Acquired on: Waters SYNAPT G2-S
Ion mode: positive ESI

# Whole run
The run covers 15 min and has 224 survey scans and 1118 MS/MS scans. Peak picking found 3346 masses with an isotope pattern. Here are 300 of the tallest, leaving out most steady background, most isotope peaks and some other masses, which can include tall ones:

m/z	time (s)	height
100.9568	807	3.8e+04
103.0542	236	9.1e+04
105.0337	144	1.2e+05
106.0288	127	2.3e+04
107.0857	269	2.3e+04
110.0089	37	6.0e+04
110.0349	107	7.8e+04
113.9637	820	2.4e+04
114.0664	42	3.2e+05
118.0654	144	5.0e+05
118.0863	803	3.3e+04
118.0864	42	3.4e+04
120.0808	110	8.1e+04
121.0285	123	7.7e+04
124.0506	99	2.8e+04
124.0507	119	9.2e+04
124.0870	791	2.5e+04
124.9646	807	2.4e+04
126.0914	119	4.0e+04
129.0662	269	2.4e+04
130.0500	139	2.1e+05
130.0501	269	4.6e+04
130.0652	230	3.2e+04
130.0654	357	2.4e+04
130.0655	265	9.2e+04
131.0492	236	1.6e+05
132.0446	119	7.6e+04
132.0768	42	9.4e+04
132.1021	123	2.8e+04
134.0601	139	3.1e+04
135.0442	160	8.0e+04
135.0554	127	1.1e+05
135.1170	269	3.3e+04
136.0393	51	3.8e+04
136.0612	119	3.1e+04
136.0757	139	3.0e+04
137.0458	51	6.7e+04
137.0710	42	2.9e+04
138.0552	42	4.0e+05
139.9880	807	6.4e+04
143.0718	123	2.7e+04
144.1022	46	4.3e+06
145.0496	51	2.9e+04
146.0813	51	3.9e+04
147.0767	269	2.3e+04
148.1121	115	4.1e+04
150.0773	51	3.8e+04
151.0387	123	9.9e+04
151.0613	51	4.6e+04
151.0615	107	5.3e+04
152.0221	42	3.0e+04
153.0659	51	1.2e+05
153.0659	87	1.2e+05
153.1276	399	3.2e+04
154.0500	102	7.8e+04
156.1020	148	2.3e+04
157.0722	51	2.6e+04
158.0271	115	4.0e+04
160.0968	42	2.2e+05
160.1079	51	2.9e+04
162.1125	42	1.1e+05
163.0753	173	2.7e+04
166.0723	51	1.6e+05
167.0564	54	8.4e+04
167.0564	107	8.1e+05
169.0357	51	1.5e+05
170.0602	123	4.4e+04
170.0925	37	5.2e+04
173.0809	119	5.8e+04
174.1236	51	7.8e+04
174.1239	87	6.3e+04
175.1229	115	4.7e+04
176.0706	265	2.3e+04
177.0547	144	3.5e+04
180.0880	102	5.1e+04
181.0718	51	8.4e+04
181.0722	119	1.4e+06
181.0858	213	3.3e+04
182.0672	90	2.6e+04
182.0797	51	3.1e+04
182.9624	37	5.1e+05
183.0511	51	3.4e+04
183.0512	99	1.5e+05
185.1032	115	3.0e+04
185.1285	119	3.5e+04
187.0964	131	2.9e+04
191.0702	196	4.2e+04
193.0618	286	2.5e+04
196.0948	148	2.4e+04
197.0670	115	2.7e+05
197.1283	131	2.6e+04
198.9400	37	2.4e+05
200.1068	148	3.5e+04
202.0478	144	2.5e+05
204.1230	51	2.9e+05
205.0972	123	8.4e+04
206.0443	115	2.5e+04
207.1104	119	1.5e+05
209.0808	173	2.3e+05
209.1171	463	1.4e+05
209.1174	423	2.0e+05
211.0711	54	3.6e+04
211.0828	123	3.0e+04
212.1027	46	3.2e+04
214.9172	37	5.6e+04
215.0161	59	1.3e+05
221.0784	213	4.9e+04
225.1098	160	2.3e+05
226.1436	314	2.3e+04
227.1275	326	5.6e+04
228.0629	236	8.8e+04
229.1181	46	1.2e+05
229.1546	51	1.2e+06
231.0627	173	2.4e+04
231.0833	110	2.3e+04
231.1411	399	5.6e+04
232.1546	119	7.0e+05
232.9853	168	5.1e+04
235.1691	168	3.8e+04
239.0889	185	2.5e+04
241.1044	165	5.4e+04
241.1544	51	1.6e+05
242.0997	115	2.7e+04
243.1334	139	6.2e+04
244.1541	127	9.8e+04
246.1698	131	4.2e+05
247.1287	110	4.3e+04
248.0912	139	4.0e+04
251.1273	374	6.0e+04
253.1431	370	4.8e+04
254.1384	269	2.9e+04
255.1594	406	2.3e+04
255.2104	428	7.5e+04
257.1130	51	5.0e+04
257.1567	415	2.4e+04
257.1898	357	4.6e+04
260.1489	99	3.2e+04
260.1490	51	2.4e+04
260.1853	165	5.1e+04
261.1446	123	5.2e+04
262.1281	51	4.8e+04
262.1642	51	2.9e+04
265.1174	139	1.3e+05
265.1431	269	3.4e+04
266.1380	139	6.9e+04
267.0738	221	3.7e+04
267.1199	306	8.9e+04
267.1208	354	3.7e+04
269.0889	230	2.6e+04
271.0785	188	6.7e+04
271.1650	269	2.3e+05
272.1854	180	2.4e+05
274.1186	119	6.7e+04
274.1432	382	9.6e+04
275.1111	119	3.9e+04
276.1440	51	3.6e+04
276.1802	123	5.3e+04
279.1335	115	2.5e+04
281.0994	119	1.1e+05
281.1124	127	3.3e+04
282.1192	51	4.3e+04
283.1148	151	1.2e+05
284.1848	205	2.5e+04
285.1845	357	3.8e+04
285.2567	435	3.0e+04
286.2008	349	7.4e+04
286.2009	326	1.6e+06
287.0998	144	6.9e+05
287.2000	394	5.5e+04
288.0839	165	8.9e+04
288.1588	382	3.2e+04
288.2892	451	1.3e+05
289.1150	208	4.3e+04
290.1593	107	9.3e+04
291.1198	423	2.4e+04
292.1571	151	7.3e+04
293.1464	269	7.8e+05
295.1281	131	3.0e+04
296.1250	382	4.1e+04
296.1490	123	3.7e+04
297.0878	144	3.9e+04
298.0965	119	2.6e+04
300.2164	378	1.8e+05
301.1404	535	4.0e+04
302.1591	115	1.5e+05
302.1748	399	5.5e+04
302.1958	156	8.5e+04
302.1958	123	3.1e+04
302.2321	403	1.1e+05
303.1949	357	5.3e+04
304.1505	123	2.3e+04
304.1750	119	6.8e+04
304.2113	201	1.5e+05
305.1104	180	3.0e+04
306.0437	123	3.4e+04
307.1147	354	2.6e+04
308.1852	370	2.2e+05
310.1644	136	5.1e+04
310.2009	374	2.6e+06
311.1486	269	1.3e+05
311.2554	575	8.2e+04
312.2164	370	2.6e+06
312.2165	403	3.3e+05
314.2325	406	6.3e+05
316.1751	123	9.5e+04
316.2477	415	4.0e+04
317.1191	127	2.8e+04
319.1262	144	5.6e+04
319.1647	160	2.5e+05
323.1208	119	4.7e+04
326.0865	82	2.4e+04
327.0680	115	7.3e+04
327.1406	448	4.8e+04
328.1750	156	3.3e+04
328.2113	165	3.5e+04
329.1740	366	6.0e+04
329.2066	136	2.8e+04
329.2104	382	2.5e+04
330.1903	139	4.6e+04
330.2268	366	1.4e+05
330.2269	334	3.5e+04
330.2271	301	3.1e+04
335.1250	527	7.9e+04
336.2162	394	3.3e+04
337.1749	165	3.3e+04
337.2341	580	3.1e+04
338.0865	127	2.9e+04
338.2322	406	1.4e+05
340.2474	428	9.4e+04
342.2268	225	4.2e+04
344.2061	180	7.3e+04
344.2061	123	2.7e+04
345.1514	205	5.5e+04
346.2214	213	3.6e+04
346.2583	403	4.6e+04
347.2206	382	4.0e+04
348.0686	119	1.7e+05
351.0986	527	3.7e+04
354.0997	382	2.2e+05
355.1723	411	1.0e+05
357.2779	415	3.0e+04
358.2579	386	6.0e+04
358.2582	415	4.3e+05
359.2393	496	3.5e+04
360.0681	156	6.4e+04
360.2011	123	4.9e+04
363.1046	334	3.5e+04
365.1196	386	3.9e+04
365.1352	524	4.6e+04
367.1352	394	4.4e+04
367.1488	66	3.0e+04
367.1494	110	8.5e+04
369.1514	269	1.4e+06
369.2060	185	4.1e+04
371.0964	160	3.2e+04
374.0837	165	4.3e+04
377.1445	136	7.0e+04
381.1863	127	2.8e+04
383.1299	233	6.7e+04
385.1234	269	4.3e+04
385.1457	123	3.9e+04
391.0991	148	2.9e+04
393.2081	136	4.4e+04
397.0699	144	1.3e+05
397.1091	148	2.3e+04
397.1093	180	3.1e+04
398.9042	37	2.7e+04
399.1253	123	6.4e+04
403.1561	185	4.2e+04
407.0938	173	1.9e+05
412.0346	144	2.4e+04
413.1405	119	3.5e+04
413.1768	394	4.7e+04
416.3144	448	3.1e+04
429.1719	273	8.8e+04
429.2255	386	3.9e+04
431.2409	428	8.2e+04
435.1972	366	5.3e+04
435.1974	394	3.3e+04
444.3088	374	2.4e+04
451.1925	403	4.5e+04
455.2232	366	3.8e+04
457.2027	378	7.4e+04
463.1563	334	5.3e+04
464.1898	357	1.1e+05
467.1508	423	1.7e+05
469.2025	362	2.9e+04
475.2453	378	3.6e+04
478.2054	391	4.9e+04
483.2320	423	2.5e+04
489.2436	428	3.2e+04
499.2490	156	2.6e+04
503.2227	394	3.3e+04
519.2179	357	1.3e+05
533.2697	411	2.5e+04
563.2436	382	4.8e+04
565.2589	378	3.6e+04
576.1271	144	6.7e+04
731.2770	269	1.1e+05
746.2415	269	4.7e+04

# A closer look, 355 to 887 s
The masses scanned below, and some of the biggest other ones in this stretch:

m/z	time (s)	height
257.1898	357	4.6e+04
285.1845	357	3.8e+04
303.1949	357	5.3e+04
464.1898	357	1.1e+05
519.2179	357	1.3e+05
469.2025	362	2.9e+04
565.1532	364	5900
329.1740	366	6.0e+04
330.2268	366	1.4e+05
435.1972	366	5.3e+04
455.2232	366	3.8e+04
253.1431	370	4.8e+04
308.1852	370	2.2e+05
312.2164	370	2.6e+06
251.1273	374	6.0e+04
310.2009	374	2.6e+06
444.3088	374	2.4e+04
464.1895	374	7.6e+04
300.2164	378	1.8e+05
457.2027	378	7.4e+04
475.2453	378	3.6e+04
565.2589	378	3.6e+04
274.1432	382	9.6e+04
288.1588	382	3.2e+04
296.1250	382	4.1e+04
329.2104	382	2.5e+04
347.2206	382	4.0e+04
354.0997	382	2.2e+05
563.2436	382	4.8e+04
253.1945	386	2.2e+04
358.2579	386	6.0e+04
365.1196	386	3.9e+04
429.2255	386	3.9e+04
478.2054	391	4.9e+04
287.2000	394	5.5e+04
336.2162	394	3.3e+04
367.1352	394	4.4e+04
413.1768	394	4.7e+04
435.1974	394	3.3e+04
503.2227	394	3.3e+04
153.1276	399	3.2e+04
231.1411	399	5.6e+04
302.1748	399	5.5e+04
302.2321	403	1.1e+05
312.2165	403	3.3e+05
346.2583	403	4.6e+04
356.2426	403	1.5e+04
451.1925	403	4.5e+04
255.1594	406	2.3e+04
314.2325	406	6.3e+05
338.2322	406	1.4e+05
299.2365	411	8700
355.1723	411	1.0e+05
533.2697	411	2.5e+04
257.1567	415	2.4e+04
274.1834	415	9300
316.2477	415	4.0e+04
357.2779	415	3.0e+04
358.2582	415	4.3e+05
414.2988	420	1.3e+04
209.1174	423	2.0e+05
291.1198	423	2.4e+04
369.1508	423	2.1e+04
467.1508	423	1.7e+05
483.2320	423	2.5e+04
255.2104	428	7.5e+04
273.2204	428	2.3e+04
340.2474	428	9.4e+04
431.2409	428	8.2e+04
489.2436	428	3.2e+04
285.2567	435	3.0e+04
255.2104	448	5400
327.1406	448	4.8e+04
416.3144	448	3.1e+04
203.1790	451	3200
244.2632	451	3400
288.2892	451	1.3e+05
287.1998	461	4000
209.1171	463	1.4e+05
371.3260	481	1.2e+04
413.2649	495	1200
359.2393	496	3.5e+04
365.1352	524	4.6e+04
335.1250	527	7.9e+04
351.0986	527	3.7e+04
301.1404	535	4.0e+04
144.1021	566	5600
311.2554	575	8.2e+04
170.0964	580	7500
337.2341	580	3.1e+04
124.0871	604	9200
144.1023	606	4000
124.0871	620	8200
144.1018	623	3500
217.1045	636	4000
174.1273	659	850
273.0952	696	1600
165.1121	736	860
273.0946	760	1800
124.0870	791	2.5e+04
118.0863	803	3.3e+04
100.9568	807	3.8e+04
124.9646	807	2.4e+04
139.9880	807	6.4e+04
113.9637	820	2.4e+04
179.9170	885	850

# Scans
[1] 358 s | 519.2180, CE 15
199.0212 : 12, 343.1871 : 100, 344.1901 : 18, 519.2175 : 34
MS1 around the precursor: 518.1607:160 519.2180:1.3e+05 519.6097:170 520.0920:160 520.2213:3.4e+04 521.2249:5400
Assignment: Ion C25H36NaO10+, likely [M+Na]+ of C25H36O10; structure open. Estimated probability 0.93.
Assigned peaks:
199.0212 C6H8NaO6+
343.1871 C19H28NaO4+
519.2175 precursor

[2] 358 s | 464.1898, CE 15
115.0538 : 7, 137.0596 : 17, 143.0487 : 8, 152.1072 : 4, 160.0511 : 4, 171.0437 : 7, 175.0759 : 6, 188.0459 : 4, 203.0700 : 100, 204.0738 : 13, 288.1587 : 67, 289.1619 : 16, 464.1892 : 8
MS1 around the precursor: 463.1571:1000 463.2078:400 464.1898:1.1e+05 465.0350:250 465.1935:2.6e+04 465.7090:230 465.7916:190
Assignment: Ion C23H30NO9+, likely [M+H]+ of C23H29NO9; structure open. Estimated probability 0.96. Class: Organooxygen compounds.
Assigned peaks:
115.0538 C9H7+
137.0596 C8H9O2+
143.0487 C10H7O+
152.1072 C9H14NO+
171.0437 C11H7O2+
175.0759 C11H11O2+
203.0700 C12H11O3+
288.1587 C17H22NO3+
464.1892 precursor
Candidates for C23H29NO9 [M+H]+, with the chance of each:
COc1cc(C=CC=CC(=O)N2CCCCC2)ccc1OC1OC(C(=O)O)C(O)C(O)C1O (in silico), p=21%
COc1ccc(C=CC=CC(=O)N2CCCCC2)cc1OC1OC(C(=O)O)C(O)C(O)C1O (in silico), p=3%
none of these, p=76%

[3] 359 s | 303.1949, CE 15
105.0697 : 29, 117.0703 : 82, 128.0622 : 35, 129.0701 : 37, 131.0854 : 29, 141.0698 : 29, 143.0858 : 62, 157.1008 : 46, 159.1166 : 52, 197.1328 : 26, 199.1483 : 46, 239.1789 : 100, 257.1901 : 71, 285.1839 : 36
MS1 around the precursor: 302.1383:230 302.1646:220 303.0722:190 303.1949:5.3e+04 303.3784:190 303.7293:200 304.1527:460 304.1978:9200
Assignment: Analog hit: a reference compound | CC1C(=O)CC2C3CCC(C(=O)O)C12CC3(C)CO | [M+H-H2O]+ | delta +54.0470 | +C4H6. Ion formula C19H27O3+. The scaffold is a hypothesis.
Assigned peaks:
105.0697 C8H9+
117.0703 C9H9+
129.0701 C10H9+
131.0854 C10H11+
141.0698 C11H9+
143.0858 C11H11+
157.1008 C12H13+
159.1166 C12H15+
197.1328 C15H17+
199.1483 C15H19+
239.1789 C18H23+
257.1901 C18H25O+
285.1839 C19H25O2+

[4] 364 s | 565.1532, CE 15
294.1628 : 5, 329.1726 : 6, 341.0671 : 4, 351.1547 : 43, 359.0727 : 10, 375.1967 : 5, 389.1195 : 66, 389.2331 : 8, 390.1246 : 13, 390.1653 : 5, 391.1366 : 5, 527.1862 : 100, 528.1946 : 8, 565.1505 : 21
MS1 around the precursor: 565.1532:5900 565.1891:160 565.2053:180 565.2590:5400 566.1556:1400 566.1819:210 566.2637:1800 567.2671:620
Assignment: Tentative composition C26H29O14+. Much of the strong signal is not assigned to this ion. The spectrum may be mixed.

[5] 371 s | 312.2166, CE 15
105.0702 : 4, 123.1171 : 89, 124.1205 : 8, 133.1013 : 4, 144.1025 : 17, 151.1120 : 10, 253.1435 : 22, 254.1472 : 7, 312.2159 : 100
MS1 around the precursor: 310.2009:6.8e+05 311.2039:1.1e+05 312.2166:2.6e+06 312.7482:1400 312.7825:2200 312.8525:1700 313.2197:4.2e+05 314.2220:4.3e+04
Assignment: Composition C17H30NO4+; not identified further. Estimated probability 0.93.
Assigned peaks:
105.0702 C8H9+
123.1171 C9H15+
133.1013 C10H13+
144.1025 C7H14NO2+
151.1120 C10H15O+
253.1435 C14H21O4+
312.2159 precursor
Candidates for C17H29NO4 [M+H]+, with the chance of each:
CC(C)=CCCC(C)=CC(=O)OC(CC(=O)[O-])C[N+](C)(C)C, p=23%
none of these, p=77%

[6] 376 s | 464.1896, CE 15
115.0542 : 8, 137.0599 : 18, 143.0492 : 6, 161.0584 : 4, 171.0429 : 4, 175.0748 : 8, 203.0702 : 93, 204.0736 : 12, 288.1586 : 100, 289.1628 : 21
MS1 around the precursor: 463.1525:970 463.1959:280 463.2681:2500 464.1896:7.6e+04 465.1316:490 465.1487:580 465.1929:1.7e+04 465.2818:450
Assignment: Ion C23H30NO9+, likely [M+H]+ of C23H29NO9; structure open. Estimated probability 0.97. Class: Organooxygen compounds.
Assigned peaks:
115.0542 C9H7+
137.0599 C8H9O2+
143.0492 C10H7O+
171.0429 C11H7O2+
175.0748 C11H11O2+
203.0702 C12H11O3+
288.1586 C17H22NO3+
Candidates for C23H29NO9 [M+H]+, with the chance of each:
COc1cc(C=CC=CC(=O)N2CCCCC2)ccc1OC1OC(C(=O)O)C(O)C(O)C1O (in silico), p=21%
COc1ccc(C=CC=CC(=O)N2CCCCC2)cc1OC1OC(C(=O)O)C(O)C(O)C1O (in silico), p=3%
none of these, p=76%

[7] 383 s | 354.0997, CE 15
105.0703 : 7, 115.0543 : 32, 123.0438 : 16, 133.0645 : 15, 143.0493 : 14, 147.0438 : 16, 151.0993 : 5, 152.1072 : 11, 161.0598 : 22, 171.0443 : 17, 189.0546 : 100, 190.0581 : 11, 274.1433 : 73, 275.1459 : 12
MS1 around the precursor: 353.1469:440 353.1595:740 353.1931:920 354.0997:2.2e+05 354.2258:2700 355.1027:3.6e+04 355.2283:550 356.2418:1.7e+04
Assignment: Ion C16H20NO6S+, likely [M+H]+ of C16H19NO6S; structure open. Estimated probability 0.99.
Assigned peaks:
105.0703 C8H9+
115.0543 C9H7+
123.0438 C7H7O2+
133.0645 C9H9O+
143.0493 C10H7O+
147.0438 C9H7O2+
152.1072 C9H14NO+
161.0598 C10H9O2+
171.0443 C11H7O2+
189.0546 C11H9O3+
274.1433 C16H20NO3+
Candidates for C16H19NO6S [M+H]+, with the chance of each:
O=C(C=CC=Cc1ccc(O)c(OS(=O)(=O)O)c1)N1CCCCC1 (in silico), p=8%
O=C(C=CC=Cc1ccc(OS(=O)(=O)O)c(O)c1)N1CCCCC1 (in silico), p=7%
none of these, p=85%

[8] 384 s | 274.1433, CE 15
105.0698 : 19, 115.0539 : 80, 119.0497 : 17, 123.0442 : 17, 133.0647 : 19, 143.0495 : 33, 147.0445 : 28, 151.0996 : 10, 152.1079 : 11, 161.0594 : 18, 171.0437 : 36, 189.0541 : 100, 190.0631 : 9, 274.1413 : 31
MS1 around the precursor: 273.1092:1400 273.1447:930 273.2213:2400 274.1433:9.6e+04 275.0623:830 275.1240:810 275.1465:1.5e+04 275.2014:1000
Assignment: Appears at about the same time as scan 7, which has this ion among its fragments, so it may be a piece formed before the scan. Going by this scan only: Composition C16H20NO3+; not identified further. Estimated probability 1.00.
Assigned peaks:
105.0698 C8H9+
115.0539 C9H7+
119.0497 C8H7O+
123.0442 C7H7O2+
133.0647 C9H9O+
143.0495 C10H7O+
147.0445 C9H7O2+
152.1079 C9H14NO+
161.0594 C10H9O2+
171.0437 C11H7O2+
189.0541 C11H9O3+
274.1413 precursor

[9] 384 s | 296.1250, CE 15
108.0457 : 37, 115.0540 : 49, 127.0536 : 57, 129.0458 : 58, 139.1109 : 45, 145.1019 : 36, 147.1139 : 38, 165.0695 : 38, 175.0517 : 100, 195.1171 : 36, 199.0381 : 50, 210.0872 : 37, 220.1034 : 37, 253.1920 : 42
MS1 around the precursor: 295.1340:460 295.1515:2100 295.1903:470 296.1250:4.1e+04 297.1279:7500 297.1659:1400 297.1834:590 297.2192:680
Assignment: Tentatively O=C(C=CC=Cc1ccc(O)c(O)c1)N1CCCCC1 (C16H19NO3, [M+Na]+). Another ion of the same compound would help confirm this. Estimated probability 0.64.
Assigned peaks:
108.0457 C6H6NO+
115.0540 C9H7+
127.0536 C10H7+
139.1109 C9H15O+
145.1019 C11H13+
165.0695 C13H9+
195.1171 C15H15+

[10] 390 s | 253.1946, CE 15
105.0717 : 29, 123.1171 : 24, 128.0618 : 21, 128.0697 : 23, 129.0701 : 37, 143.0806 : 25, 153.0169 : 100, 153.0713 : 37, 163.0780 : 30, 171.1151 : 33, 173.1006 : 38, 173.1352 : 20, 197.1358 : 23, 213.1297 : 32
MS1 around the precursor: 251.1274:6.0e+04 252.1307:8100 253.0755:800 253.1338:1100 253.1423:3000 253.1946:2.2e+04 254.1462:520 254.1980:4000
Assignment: Tentative composition C19H25+. This scan alone may not settle the call. Much of the strong signal is not assigned to this ion.

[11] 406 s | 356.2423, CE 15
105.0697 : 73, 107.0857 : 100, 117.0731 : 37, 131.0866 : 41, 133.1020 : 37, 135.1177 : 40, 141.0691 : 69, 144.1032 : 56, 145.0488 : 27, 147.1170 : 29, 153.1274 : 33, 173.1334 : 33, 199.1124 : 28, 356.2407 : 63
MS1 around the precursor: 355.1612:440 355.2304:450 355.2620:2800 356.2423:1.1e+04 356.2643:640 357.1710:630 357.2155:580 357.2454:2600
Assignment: Ion C19H34NO5+, likely [M+H]+ of C19H33NO5; structure open. This scan alone may not settle the call. Estimated probability 0.75.
Assigned peaks:
105.0697 C8H9+
107.0857 C8H11+
131.0866 C10H11+
133.1020 C10H13+
135.1177 C10H15+
141.0691 C11H9+
144.1032 C7H14NO2+
145.0488 C6H9O4+
147.1170 C11H15+
153.1274 C10H17O+
173.1334 C13H17+
356.2407 precursor

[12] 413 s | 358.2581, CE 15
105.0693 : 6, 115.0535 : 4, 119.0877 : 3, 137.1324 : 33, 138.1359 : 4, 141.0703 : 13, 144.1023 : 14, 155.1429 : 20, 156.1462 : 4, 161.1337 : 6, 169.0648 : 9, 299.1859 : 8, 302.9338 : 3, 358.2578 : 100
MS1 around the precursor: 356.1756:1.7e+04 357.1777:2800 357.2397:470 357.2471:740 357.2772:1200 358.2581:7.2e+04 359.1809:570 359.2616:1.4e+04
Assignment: Tentative composition C19H36NO5+. Estimated probability 0.66.
Assigned peaks:
105.0693 C8H9+
115.0535 C9H7+
137.1324 C10H17+
141.0703 C11H9+
144.1023 C7H14NO2+
155.1429 C10H19O+
161.1337 C12H17+
169.0648 C12H9O+
299.1859 C16H27O5+
358.2578 precursor

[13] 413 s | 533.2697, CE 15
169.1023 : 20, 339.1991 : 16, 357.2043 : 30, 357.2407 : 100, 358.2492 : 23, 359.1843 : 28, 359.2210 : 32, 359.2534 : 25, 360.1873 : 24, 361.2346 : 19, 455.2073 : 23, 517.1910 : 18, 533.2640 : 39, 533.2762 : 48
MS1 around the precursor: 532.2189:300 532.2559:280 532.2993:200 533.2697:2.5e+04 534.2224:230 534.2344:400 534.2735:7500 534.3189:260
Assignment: Tentative composition C27H42NaO9+. This spectrum alone may not be enough to confirm it. Estimated probability 0.56.
Assigned peaks:
169.1023 C13H13+
339.1991 C15H31O8+
357.2407 C21H34NaO3+
359.2534 C21H36NaO3+
533.2762 precursor

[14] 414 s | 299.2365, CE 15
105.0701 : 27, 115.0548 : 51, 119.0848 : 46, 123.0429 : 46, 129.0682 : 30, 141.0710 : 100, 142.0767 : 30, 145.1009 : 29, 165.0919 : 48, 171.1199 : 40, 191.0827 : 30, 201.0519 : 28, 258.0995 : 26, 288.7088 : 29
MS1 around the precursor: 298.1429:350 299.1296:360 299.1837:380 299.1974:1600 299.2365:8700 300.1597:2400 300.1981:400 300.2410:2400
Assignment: Fragments with one fitting formula: 141.0710 C11H9+, 115.0548 C9H7+, 105.0701 C8H9+.

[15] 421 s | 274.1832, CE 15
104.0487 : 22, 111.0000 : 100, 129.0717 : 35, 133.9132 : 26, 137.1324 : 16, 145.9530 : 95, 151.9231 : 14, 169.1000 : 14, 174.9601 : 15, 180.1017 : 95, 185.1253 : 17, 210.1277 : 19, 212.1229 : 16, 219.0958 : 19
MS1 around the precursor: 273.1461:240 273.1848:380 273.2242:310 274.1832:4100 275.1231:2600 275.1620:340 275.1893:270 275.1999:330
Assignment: Fragments with one fitting formula: 137.1324 C10H17+.

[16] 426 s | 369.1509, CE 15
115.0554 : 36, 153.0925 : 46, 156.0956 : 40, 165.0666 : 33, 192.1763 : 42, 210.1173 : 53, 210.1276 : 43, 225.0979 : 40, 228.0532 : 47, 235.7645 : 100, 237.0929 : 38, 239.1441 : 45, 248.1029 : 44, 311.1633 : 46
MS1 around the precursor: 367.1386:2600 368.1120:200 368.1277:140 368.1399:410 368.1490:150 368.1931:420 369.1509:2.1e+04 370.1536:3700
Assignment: Fragments with one fitting formula: 153.0925 C9H13O2+, 115.0554 C9H7+.

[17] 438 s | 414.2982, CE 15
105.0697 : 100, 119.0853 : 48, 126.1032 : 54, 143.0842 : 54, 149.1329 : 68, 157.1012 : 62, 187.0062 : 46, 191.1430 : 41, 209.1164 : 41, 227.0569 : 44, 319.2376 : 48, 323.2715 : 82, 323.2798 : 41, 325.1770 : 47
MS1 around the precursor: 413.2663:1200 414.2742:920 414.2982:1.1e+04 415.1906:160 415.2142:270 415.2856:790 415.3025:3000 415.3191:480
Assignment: Composition C26H40NO3+; not identified further. This scan alone may not settle the call.

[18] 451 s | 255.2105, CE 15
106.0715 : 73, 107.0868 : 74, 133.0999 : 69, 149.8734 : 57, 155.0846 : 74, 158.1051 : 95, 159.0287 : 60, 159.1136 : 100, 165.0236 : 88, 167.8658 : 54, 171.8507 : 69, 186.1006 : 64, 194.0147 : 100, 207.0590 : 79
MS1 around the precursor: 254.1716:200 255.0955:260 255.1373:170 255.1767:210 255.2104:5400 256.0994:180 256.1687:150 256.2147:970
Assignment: Tentative composition C19H27+. Possibly formed in the source. Much of the strong signal is not assigned to this ion.

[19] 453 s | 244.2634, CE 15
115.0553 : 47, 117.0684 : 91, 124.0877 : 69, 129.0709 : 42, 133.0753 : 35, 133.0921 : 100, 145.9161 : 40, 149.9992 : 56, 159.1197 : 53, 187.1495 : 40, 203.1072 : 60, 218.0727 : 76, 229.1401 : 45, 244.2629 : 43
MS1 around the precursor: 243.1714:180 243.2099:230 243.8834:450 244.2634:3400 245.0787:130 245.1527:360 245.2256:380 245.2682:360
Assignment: Unknown.

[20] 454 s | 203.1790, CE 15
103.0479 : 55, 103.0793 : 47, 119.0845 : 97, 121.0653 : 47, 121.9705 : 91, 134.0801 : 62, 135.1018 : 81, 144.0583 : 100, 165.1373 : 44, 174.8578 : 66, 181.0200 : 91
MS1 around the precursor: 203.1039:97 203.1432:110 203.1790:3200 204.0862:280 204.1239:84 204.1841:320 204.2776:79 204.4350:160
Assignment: Composition C15H23+; not identified further. This scan alone may not settle the call. Much of the strong signal is not assigned to this ion.

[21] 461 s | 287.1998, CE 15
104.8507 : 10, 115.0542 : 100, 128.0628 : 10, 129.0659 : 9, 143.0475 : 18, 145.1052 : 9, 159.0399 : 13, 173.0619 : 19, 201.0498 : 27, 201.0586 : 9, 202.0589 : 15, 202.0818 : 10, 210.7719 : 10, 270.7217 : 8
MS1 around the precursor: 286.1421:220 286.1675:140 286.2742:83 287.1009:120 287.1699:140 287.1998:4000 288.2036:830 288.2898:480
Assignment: Tentative composition C19H27O2+.

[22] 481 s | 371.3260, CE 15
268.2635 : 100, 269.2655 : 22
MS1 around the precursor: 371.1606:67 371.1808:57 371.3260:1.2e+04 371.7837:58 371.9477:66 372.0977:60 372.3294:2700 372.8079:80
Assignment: Composition C21H43N2O3+; not identified further. Estimated probability 0.99. Class: Carboxylic acids and derivatives.
Assigned peaks:
268.2635 C17H34NO+

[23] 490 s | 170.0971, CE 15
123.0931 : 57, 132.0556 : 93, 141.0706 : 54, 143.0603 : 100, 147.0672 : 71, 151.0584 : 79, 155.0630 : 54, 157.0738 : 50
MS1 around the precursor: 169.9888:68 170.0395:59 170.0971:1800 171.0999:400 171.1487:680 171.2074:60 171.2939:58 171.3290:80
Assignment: Tentative composition C12H12N+. This scan alone may not settle the call. Much of the strong signal is not assigned to this ion.

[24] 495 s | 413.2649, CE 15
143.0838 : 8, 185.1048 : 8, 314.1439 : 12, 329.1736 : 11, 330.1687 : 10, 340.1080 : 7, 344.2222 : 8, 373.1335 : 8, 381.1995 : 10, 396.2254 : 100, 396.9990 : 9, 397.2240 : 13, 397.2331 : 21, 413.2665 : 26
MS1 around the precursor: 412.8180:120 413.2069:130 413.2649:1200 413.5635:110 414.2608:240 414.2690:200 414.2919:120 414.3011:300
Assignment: Formula candidates: C21H37N2O6+, score 0.10.

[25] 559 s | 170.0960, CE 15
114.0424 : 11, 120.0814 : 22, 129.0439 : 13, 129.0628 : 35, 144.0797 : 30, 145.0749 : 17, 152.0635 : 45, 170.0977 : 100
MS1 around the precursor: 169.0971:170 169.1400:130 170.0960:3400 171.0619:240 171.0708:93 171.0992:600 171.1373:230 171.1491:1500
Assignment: Tentative composition C12H12N+. Estimated probability 0.57.
Assigned peaks:
120.0814 C8H10N+
144.0797 C10H10N+
170.0977 precursor

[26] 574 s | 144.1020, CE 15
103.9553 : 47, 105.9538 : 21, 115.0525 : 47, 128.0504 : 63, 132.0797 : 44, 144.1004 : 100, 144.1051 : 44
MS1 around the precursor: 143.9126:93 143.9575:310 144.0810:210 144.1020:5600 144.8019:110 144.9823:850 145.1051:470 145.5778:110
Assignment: Tentative composition C7H14NO2+.

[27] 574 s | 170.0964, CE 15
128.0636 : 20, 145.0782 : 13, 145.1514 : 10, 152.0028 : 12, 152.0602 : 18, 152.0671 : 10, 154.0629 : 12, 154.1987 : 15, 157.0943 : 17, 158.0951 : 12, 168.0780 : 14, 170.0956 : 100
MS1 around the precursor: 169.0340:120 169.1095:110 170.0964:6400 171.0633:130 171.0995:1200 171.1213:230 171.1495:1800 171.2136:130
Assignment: Tentative composition C12H12N+. Much of the strong signal is not assigned to this ion.

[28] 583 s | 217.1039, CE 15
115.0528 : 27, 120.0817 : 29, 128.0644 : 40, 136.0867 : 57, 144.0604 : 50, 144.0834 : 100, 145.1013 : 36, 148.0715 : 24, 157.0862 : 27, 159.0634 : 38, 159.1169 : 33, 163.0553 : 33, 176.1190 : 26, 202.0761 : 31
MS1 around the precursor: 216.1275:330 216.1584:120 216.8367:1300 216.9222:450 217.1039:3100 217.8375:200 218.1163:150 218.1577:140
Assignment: Fragments with one fitting formula: 159.1169 C12H15+, 145.1013 C11H13+. The spectrum may be mixed.

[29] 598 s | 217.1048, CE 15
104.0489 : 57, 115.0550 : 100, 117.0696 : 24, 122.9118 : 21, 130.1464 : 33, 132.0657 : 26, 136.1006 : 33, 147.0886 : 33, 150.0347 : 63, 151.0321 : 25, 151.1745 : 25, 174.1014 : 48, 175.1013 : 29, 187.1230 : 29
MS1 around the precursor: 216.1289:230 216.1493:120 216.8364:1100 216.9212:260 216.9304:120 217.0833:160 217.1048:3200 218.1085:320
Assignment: Fragments with one fitting formula: 115.0550 C9H7+. The spectrum may be mixed.

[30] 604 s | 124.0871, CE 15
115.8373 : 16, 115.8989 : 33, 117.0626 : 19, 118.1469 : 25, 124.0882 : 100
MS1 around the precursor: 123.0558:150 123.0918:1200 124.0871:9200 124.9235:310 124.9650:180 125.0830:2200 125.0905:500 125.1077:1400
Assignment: Tentative composition C6H10N3+. This scan alone may not settle the call.

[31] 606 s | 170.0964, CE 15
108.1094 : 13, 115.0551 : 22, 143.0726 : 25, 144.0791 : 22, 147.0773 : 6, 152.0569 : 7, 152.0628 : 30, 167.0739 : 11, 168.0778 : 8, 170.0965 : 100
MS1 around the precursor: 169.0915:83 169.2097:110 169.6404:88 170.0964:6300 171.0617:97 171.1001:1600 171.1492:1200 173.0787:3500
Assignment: Tentative composition C12H12N+. Estimated probability 0.73.
Assigned peaks:
115.0551 C9H7+
170.0965 precursor

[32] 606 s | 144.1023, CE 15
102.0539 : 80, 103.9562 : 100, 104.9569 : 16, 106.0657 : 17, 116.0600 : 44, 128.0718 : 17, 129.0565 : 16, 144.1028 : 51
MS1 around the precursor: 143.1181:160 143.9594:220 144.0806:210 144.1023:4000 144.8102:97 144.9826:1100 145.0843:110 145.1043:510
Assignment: Tentative composition C7H14NO2+. This scan alone may not settle the call.

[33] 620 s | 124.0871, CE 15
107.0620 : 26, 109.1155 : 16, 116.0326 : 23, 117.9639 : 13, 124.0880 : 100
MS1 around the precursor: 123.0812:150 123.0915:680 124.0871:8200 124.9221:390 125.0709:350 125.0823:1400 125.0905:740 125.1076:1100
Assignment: Composition C6H10N3+; not identified further. This scan alone may not settle the call.

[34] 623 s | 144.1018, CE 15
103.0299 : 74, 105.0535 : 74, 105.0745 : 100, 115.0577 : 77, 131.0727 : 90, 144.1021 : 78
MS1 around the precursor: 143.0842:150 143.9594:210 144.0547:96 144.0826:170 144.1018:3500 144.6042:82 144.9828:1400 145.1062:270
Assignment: Composition C7H14NO2+; not identified further. Much of the strong signal is not assigned to this ion.

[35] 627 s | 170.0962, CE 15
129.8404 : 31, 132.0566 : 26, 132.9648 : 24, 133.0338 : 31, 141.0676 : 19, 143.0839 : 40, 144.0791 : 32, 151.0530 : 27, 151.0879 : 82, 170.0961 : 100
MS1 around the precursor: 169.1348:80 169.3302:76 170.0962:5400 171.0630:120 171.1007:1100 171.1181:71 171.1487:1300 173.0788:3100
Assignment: Tentative composition C12H12N+. This scan alone may not settle the call. Much of the strong signal is not assigned to this ion.

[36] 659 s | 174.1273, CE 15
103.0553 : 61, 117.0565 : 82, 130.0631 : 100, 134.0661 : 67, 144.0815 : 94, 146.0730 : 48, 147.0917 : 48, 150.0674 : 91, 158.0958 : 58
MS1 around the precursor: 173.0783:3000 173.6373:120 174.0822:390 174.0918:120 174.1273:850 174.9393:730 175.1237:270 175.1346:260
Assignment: Ion C12H16N+, likely [M+H]+ of C12H15N; structure open. The spectrum may be mixed.

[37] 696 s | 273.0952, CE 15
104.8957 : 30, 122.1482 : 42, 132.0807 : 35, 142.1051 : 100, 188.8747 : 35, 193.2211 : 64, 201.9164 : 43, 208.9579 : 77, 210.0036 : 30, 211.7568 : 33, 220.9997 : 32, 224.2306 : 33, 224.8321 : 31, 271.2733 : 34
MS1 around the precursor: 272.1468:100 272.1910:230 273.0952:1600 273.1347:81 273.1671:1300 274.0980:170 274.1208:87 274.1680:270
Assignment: Unassigned. The spectrum may be mixed.

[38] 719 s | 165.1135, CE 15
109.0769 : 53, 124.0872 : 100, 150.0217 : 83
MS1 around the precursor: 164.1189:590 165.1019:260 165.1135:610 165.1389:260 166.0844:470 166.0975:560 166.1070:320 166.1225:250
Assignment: Composition C8H13N4+; not identified further. Estimated probability 0.93.
Assigned peaks:
109.0769 C6H9N2+
124.0872 C6H10N3+

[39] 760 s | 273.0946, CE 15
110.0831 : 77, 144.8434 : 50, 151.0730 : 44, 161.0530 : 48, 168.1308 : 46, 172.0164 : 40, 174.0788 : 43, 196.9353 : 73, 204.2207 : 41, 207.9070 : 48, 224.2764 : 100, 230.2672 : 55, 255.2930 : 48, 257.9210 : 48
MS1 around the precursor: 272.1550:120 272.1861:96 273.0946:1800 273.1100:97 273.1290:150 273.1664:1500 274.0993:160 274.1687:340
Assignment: No annotation. The spectrum may be mixed.

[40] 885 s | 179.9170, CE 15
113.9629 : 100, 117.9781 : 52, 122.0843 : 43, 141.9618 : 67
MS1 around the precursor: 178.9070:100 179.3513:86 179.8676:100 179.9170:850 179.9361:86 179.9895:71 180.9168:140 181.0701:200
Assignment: Tentative composition C3BrN3Na+. Much of the strong signal is not assigned to this ion. The spectrum may be mixed.

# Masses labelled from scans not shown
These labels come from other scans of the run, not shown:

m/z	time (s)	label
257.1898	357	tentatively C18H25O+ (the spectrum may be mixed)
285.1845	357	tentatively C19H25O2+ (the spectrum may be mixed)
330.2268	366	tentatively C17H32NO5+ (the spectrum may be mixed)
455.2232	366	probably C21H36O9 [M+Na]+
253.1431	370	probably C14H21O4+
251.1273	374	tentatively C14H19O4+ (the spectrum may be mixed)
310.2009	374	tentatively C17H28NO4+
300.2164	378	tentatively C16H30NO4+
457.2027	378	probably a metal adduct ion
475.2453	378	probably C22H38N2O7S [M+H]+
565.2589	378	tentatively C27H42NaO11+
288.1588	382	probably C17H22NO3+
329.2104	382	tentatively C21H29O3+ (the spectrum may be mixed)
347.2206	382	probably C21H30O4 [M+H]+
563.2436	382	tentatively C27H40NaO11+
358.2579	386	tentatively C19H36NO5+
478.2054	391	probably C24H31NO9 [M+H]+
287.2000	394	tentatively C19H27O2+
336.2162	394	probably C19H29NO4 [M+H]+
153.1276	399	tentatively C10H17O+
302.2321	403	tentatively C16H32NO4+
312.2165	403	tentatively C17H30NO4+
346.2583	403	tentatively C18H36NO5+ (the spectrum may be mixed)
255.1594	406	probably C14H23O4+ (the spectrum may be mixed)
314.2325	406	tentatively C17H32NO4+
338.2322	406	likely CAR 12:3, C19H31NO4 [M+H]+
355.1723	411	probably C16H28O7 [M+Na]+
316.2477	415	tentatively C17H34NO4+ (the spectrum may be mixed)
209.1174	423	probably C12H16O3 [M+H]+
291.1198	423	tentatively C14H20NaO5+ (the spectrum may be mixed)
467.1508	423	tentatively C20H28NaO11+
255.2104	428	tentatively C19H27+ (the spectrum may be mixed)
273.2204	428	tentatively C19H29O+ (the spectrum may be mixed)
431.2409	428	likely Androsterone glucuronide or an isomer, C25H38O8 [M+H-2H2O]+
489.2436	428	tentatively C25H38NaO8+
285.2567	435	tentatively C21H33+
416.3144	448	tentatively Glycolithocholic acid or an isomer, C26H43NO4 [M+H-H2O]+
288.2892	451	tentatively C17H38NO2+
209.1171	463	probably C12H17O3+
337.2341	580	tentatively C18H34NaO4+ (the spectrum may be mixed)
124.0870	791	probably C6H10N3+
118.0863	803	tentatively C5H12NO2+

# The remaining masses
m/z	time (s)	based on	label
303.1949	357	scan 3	C19H27O3+
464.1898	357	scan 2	probably C23H29NO9 [M+H]+
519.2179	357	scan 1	probably C25H36O10 [M+Na]+
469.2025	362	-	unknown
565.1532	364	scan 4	tentatively C26H29O14+ (the spectrum may be mixed)
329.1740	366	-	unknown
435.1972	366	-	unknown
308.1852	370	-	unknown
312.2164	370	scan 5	C17H30NO4+
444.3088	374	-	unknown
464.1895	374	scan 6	probably C23H29NO9 [M+H]+
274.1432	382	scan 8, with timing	probably [M+H]+ of the molecule that gives 296.1250 (tentatively O=C(C=CC=Cc1ccc(O)c(O)c1)N1CCCCC1)
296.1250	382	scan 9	tentatively O=C(C=CC=Cc1ccc(O)c(O)c1)N1CCCCC1, C16H19NO3 [M+Na]+
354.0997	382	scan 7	probably C16H19NO6S [M+H]+
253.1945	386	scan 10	tentatively C19H25+ (the spectrum may be mixed)
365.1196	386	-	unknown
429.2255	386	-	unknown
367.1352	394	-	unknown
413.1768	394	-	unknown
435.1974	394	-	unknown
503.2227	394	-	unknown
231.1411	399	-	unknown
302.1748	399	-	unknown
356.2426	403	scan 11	probably C19H33NO5 [M+H]+
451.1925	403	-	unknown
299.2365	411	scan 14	unknown
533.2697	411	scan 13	tentatively C27H42NaO9+
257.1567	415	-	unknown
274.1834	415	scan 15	unknown
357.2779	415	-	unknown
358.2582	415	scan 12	tentatively C19H36NO5+
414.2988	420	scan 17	probably C26H40NO3+
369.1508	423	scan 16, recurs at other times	unknown (perhaps background, or a peak's tail)
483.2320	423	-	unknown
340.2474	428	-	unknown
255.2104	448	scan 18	tentatively C19H27+ (the spectrum may be mixed)
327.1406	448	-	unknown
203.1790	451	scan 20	probably C15H23+ (the spectrum may be mixed)
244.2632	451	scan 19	unknown
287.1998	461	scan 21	tentatively C19H27O2+
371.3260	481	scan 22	C21H43N2O3+
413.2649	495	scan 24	unknown
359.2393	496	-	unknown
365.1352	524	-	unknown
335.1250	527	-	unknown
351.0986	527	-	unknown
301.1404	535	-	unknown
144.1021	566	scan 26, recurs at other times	tentatively C7H14NO2+ (perhaps background, or a peak's tail)
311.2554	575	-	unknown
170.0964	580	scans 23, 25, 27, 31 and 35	tentatively C12H12N+ (the spectrum may be mixed)
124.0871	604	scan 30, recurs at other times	tentatively C6H10N3+ (perhaps background, or a peak's tail)
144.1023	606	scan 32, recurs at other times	tentatively C7H14NO2+ (perhaps background, or a peak's tail)
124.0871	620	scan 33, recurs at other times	probably C6H10N3+ (perhaps background, or a peak's tail)
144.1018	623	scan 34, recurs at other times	probably C7H14NO2+ (the spectrum may be mixed) (perhaps background, or a peak's tail)
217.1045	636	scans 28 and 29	unknown
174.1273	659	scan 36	probably C12H15N [M+H]+ (the spectrum may be mixed)
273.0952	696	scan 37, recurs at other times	unknown (perhaps background, or a peak's tail)
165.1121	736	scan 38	C8H13N4+
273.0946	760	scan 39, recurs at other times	unknown (perhaps background, or a peak's tail)
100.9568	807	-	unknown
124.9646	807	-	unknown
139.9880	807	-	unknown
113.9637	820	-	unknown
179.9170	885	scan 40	tentatively C3BrN3Na+ (the spectrum may be mixed)

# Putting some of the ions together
- At 382 s, 2 masses probably come from one molecule, tentatively O=C(C=CC=Cc1ccc(O)c(O)c1)N1CCCCC1 (C16H19NO3): 296.1250 [M+Na]+ and 274.1432 [M+H]+.